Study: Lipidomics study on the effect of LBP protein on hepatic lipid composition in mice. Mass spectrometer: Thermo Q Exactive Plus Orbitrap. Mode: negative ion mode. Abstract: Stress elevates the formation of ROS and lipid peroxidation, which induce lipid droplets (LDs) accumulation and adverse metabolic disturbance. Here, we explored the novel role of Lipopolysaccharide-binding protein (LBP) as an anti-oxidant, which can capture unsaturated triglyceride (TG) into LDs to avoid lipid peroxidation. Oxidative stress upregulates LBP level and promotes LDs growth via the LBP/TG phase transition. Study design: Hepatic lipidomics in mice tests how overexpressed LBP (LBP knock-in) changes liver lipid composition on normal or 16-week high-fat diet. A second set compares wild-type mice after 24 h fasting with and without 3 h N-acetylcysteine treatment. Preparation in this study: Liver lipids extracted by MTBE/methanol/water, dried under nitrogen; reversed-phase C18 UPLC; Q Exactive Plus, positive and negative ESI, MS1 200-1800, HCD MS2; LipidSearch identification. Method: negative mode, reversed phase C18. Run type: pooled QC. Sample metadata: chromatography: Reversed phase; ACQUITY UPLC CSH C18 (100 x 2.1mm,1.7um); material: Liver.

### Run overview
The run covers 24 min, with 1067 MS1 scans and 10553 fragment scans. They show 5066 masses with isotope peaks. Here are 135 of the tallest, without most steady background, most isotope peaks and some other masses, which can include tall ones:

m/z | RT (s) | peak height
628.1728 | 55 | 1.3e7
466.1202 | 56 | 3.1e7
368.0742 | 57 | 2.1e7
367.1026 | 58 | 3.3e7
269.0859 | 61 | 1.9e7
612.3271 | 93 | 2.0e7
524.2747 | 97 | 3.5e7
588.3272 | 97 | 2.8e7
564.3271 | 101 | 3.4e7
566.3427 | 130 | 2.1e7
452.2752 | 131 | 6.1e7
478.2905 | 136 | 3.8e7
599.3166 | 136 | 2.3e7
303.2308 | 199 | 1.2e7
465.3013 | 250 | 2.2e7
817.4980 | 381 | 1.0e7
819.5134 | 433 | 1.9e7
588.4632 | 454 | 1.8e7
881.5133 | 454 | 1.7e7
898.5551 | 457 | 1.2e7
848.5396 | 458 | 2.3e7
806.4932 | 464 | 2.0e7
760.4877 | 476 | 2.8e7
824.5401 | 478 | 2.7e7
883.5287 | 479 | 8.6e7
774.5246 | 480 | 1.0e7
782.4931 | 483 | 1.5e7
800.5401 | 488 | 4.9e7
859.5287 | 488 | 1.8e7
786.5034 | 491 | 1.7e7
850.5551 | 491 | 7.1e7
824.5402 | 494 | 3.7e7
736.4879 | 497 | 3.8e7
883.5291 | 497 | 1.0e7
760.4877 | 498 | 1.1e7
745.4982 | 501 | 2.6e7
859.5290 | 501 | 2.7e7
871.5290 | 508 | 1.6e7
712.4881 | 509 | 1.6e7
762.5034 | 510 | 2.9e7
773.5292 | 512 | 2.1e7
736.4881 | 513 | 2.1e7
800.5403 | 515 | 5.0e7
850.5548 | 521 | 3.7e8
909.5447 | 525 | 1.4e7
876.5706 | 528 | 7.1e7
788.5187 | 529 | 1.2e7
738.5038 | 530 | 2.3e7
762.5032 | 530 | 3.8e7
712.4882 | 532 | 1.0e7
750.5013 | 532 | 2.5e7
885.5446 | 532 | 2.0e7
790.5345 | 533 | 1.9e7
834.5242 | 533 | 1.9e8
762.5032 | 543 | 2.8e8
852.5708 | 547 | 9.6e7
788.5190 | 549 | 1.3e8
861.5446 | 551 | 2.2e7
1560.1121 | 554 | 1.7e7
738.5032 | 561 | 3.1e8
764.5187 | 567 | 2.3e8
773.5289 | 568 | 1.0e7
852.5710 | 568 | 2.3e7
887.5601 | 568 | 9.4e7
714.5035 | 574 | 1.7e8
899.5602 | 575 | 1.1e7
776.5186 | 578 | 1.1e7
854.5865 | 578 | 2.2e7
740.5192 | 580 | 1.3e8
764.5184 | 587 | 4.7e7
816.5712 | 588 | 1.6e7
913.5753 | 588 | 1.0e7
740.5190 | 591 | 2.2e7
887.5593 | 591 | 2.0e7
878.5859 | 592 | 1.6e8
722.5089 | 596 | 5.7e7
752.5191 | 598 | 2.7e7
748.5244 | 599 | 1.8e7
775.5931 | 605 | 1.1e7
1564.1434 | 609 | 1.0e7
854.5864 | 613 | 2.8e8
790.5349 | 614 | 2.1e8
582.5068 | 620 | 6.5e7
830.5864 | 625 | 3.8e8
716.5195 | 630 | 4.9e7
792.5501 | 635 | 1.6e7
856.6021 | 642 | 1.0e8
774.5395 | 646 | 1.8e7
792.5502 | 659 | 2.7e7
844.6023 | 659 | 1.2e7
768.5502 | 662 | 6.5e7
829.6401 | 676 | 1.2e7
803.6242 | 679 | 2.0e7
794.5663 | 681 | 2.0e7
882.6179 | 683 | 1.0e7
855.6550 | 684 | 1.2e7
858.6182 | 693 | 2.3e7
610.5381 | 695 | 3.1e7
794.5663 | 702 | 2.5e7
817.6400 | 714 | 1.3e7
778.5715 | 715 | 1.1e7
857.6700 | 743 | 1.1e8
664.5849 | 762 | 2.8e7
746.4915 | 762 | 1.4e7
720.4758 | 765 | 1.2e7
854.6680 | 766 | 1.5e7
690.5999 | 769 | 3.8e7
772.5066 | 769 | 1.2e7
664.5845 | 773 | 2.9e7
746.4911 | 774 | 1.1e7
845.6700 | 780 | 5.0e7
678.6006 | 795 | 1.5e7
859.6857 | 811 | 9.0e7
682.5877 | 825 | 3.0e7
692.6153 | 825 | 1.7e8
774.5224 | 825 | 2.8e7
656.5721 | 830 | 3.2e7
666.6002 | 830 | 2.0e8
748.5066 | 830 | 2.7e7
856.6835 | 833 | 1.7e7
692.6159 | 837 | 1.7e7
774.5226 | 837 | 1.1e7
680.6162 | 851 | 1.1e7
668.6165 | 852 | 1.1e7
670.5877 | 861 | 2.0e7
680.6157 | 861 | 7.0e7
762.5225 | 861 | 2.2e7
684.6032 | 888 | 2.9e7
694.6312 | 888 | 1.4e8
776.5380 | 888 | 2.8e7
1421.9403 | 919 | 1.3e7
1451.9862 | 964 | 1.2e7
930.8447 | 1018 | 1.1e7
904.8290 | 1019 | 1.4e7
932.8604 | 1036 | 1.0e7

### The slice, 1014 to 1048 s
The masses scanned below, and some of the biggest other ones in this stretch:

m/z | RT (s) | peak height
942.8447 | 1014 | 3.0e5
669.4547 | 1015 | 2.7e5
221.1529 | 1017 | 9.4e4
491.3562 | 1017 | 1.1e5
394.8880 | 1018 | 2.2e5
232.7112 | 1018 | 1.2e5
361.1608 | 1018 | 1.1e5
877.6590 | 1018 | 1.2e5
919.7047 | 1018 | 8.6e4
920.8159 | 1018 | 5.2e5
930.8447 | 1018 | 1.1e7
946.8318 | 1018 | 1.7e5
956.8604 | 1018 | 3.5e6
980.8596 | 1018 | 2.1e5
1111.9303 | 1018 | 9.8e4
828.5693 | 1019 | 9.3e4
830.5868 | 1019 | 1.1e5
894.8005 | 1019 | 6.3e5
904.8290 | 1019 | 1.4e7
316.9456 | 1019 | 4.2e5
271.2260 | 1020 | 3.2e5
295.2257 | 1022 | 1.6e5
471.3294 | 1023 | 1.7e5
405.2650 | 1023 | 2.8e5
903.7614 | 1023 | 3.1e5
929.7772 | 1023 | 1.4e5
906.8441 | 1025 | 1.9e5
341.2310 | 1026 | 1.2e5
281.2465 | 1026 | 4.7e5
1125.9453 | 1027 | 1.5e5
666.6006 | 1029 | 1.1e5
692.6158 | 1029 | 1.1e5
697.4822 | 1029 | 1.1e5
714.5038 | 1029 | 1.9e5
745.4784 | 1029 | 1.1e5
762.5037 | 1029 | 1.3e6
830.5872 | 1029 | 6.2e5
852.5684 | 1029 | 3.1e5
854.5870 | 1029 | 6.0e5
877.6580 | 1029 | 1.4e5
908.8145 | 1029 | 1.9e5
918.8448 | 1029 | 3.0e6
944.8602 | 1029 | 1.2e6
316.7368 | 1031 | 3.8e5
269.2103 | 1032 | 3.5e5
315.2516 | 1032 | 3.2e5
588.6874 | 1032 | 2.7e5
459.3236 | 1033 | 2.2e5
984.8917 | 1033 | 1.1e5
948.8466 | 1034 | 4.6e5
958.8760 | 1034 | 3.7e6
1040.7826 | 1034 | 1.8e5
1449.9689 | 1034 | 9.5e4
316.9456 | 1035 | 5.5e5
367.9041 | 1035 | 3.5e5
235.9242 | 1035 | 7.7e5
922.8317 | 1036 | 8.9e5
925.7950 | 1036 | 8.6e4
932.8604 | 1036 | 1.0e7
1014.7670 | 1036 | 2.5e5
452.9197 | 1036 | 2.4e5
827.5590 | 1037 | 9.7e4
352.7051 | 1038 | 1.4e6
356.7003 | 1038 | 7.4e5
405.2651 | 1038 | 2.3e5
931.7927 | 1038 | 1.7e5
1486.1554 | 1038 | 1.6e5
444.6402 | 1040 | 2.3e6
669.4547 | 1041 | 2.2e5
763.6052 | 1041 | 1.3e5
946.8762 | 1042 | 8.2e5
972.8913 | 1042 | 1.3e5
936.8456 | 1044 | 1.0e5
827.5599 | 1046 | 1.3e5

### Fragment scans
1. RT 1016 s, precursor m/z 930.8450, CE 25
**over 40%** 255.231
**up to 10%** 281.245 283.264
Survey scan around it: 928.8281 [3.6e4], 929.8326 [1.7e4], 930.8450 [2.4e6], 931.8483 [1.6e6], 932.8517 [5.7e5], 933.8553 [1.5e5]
Best ion formula, uncertain: C59H112NO6-. This scan alone may not settle the call. Confidence 0.82.
Assigned peaks:
- 255.231 C16H31O2-

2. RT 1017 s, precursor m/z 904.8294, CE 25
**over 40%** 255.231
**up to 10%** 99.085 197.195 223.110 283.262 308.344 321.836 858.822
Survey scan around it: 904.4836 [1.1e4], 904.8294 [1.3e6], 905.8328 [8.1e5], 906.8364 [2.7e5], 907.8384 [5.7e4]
Best ion formula, uncertain: C57H110NO6-. Confidence 0.77.
Assigned peaks:
- 255.231 C16H31O2-
- 283.262 C18H35O2-

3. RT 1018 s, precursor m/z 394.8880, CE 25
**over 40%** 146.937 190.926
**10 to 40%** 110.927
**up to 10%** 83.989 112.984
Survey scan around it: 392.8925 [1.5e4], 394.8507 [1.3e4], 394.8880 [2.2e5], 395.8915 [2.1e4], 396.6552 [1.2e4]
Likely inorganic or metal-containing ion. Confidence 0.80.

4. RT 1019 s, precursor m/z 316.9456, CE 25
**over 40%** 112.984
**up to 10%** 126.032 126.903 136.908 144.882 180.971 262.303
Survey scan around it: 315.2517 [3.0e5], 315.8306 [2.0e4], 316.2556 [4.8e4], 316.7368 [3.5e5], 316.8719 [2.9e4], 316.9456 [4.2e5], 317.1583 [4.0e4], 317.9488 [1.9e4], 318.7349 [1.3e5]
Likely inorganic or metal-containing ion. Confidence 0.80.

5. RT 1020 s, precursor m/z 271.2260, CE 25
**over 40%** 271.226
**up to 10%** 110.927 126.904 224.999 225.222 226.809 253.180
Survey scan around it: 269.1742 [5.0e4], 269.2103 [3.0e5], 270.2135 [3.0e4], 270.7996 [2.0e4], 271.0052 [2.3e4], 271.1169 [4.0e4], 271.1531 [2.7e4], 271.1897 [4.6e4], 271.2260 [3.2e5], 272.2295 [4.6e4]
Best ion formula, uncertain: C16H31O3-.

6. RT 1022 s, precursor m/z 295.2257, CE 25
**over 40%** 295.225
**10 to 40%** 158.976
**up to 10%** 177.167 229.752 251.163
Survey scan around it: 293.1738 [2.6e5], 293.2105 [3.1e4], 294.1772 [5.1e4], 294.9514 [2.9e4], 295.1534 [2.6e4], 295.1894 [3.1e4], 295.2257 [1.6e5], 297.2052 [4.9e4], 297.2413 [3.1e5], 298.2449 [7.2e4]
Best ion formula, uncertain: C18H31O3-.

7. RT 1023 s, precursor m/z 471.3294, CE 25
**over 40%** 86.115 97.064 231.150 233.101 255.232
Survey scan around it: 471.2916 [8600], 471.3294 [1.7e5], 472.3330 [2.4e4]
Best ion formula, uncertain: C26H47O7-. Much of the strong signal is not assigned to this ion.

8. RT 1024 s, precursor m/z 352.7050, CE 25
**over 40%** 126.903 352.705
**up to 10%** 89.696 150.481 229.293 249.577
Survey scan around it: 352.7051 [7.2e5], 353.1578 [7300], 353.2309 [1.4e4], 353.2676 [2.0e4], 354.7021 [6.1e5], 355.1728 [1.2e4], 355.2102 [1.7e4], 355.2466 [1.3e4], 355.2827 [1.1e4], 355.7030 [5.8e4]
Likely inorganic or metal-containing ion. This scan alone may not settle the call. Confidence 0.78.

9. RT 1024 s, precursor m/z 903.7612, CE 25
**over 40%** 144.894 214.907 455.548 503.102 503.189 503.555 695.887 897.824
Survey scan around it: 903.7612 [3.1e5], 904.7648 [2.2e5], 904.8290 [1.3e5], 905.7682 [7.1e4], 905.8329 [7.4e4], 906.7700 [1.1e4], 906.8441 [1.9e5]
Best ion formula, uncertain: C56H103O8-. Much of the strong signal is not assigned to this ion.

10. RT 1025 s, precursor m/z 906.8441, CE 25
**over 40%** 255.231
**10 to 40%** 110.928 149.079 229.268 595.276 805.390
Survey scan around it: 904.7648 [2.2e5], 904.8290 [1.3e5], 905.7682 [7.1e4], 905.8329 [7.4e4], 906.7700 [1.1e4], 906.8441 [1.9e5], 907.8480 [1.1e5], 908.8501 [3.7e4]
Best ion formula, uncertain: C57H112NO6-. Much of the strong signal is not assigned to this ion.

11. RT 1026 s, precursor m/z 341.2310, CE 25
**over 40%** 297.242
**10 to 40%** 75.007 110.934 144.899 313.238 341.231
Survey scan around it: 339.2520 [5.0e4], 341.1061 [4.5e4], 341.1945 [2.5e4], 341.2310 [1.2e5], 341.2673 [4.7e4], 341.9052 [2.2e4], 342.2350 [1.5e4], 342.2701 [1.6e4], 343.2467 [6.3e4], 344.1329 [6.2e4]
Best ion formula, uncertain: C19H33O5-. Another ion of the same compound would help confirm this. Confidence 0.85.
Assigned peaks:
- 297.242 C18H33O3- (CO2 lost)
- 341.231 C19H33O5- precursor

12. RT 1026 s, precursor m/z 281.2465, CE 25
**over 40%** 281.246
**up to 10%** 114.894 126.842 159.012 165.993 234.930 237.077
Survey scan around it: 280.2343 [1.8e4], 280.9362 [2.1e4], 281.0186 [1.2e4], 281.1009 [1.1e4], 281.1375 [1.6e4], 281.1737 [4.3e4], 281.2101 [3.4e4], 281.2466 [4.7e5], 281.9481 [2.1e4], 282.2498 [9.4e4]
The ion is C18H33O2-. Possibly formed in the source.

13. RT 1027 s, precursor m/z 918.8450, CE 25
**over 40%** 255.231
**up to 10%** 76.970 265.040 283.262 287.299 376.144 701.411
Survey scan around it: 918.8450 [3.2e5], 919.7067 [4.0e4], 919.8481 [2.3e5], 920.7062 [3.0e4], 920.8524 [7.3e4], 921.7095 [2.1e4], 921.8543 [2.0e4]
Best ion formula, uncertain: C58H112NO6-. Confidence 0.69.
Assigned peaks:
- 255.231 C16H31O2-

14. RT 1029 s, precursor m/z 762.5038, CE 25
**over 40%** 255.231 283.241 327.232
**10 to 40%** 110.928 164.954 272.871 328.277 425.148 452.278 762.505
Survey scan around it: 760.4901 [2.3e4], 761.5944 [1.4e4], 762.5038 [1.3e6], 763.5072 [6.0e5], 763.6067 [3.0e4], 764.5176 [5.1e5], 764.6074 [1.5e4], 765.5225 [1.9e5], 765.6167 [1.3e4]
Likely the lipid PE 38:6 (C43H74NO8P, [M-H]-). Confidence 0.85.
Assigned peaks:
- 255.231 C16H31O2-
- 283.241 C21H31-
- 452.278 C28H38NO4-
- 762.505 C43H73NO8P- precursor

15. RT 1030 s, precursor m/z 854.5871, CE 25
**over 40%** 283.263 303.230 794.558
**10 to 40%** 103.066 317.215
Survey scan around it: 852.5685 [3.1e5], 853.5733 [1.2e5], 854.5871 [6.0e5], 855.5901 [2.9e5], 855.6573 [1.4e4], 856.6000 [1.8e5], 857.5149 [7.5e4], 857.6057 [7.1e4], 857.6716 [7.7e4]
Likely the lipid PC 38:4 (C46H84NO8P, [M+HCOO]-). Confidence 0.88.
Assigned peaks:
- 283.263 C18H35O2-
- 303.230 C20H31O2-

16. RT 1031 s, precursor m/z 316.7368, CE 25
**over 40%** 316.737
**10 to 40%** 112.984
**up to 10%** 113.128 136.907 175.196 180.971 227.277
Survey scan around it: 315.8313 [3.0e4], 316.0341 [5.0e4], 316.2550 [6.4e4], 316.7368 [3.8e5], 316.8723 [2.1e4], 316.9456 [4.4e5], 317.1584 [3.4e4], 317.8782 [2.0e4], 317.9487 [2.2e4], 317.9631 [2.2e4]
Likely inorganic or metal-containing ion. Confidence 0.80. The spectrum may be mixed.

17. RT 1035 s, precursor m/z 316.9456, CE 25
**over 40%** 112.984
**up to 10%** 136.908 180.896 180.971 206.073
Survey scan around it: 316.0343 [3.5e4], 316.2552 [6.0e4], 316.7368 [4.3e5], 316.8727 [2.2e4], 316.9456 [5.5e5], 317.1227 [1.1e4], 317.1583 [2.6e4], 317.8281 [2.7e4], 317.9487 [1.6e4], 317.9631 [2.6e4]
Likely inorganic or metal-containing ion. Confidence 0.65.

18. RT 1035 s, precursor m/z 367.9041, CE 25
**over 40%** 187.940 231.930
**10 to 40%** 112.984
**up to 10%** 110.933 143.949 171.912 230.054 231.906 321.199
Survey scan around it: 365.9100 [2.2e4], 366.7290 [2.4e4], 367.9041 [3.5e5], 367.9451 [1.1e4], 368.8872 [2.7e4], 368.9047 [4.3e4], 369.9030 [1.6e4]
Likely inorganic or metal-containing ion. Confidence 0.80.

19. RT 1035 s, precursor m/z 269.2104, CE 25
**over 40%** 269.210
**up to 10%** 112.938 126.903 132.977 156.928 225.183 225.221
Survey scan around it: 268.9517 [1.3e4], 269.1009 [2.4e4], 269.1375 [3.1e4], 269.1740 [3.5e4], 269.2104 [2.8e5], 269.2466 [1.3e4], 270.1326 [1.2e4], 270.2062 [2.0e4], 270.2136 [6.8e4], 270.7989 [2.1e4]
Best ion formula, uncertain: C16H29O3-. This scan alone may not settle the call.

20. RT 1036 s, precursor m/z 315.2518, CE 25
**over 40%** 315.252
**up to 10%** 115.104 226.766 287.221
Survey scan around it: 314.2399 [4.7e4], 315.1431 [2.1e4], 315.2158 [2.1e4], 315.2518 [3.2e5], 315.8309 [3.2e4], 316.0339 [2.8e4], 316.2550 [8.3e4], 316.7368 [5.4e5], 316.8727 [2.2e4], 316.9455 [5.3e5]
Best ion formula, uncertain: C18H35O4-.

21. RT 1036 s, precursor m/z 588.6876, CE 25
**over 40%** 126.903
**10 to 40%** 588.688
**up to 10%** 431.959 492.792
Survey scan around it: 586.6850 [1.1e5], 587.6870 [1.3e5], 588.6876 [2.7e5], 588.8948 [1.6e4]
Likely inorganic or metal-containing ion. This scan alone may not settle the call. Confidence 0.78.

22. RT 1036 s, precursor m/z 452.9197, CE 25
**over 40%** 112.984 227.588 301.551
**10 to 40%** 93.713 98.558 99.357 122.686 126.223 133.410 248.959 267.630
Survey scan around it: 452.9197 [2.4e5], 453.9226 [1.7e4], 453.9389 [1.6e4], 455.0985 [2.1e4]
Reads as salt cluster ion (C7H3O10F6Na4-). Confidence 0.91.

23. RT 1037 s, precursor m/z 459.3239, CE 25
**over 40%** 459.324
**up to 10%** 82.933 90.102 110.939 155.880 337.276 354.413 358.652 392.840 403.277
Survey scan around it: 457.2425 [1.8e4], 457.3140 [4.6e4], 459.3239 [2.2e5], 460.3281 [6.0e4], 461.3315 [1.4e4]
Best ion formula, uncertain: C32H43O2-. Another ion of the same compound would help confirm this.

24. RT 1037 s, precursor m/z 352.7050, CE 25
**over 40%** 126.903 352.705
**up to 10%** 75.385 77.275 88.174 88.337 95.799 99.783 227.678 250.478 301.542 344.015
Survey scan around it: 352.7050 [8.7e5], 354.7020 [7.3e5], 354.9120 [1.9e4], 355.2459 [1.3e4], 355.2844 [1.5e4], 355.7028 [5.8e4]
Likely inorganic or metal-containing ion. This scan alone may not settle the call. Confidence 0.78.

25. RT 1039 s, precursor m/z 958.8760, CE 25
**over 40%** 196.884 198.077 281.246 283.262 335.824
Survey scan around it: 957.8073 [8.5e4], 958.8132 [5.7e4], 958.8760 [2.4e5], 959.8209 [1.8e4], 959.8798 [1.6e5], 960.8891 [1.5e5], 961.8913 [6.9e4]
Best ion formula, uncertain: C61H116NO6-. This scan alone may not settle the call. Confidence 0.70.
Assigned peaks:
- 281.246 C18H33O2-
- 283.262 C18H35O2-

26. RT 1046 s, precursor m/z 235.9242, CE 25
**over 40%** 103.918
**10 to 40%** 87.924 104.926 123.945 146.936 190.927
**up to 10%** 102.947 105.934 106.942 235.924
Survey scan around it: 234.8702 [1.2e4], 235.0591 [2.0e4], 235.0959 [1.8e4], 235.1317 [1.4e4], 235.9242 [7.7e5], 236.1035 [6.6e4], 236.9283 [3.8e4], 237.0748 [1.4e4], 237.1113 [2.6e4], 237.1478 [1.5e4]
Likely inorganic or metal-containing ion. Confidence 0.80.

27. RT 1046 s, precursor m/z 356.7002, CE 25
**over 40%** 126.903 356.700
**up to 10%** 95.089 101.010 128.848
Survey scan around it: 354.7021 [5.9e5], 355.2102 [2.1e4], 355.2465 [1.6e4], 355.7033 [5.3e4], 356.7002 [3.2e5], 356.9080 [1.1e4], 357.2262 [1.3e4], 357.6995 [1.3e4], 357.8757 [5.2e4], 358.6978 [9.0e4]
Likely inorganic or metal-containing ion. Confidence 0.65.

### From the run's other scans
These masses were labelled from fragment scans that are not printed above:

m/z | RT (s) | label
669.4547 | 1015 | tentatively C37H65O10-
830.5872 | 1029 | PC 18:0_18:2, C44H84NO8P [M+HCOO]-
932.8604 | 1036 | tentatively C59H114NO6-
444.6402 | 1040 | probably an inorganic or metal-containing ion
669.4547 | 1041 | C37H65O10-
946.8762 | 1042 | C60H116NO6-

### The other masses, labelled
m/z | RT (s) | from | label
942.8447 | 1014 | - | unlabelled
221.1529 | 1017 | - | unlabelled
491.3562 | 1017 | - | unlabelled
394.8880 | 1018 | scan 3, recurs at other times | probably an inorganic or metal-containing ion (perhaps background, or a peak's tail)
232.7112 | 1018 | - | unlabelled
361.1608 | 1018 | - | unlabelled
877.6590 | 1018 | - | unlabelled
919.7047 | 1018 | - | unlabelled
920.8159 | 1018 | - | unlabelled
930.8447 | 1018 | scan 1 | tentatively C59H112NO6-
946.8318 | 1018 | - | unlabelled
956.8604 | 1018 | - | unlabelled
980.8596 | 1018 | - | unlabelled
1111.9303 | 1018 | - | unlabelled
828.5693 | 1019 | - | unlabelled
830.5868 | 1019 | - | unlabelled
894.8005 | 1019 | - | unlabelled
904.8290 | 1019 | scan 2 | tentatively C57H110NO6-
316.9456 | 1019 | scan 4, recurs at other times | probably an inorganic or metal-containing ion (perhaps background, or a peak's tail)
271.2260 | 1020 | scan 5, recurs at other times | tentatively C16H31O3- (perhaps background, or a peak's tail)
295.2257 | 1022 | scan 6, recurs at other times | tentatively C18H31O3- (perhaps background, or a peak's tail)
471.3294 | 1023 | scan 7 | tentatively C26H47O7- (the spectrum may be mixed)
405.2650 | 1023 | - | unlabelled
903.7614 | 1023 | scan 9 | tentatively C56H103O8- (the spectrum may be mixed)
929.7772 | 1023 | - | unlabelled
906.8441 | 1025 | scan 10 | tentatively C57H112NO6- (the spectrum may be mixed)
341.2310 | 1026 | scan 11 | tentatively C19H33O5-
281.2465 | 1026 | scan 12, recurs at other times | probably C18H33O2- (perhaps background, or a peak's tail)
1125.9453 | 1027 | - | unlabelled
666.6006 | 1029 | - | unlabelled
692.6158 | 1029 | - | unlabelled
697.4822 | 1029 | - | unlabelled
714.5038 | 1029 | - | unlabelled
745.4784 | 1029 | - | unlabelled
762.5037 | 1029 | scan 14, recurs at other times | likely PE 38:6, C43H74NO8P [M-H]- (perhaps background, or a peak's tail)
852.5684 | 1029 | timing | probably [M-H+HCOONa]- of the molecule that gives 830.5872 (PC 18:0_18:2)
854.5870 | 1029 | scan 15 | likely PC 38:4, C46H84NO8P [M+HCOO]-
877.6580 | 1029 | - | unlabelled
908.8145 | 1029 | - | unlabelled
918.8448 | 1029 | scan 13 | tentatively C58H112NO6-
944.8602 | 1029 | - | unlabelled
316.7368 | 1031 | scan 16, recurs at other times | probably an inorganic or metal-containing ion (perhaps background, or a peak's tail)
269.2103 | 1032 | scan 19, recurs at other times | tentatively C16H29O3- (perhaps background, or a peak's tail)
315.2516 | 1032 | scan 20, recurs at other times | tentatively C18H35O4- (perhaps background, or a peak's tail)
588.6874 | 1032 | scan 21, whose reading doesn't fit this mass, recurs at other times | unlabelled (perhaps background, or a peak's tail)
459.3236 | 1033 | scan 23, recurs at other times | tentatively C32H43O2- (perhaps background, or a peak's tail)
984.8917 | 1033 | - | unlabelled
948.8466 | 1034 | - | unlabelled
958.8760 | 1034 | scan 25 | tentatively C61H116NO6-
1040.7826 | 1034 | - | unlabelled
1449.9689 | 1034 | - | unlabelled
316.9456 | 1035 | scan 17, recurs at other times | probably an inorganic or metal-containing ion (perhaps background, or a peak's tail)
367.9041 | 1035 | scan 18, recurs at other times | probably an inorganic or metal-containing ion (perhaps background, or a peak's tail)
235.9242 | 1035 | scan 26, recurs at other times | probably an inorganic or metal-containing ion (perhaps background, or a peak's tail)
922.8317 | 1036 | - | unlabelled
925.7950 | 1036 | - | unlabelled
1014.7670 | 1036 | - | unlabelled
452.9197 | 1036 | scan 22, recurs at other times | probably a salt cluster ion (perhaps background, or a peak's tail)
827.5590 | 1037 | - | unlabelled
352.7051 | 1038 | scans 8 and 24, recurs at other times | probably an inorganic or metal-containing ion (perhaps background, or a peak's tail)
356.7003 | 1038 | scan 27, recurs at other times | probably an inorganic or metal-containing ion (perhaps background, or a peak's tail)
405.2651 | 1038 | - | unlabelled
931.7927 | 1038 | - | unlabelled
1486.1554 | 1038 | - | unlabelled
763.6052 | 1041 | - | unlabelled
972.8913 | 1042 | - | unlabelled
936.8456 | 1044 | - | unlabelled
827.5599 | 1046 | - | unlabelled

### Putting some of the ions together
- At 1029 s, 2 masses probably come from one molecule, PC 18:0_18:2 (C44H84NO8P): 830.5872 [M+HCOO]- and 852.5684 [M-H+HCOONa]-.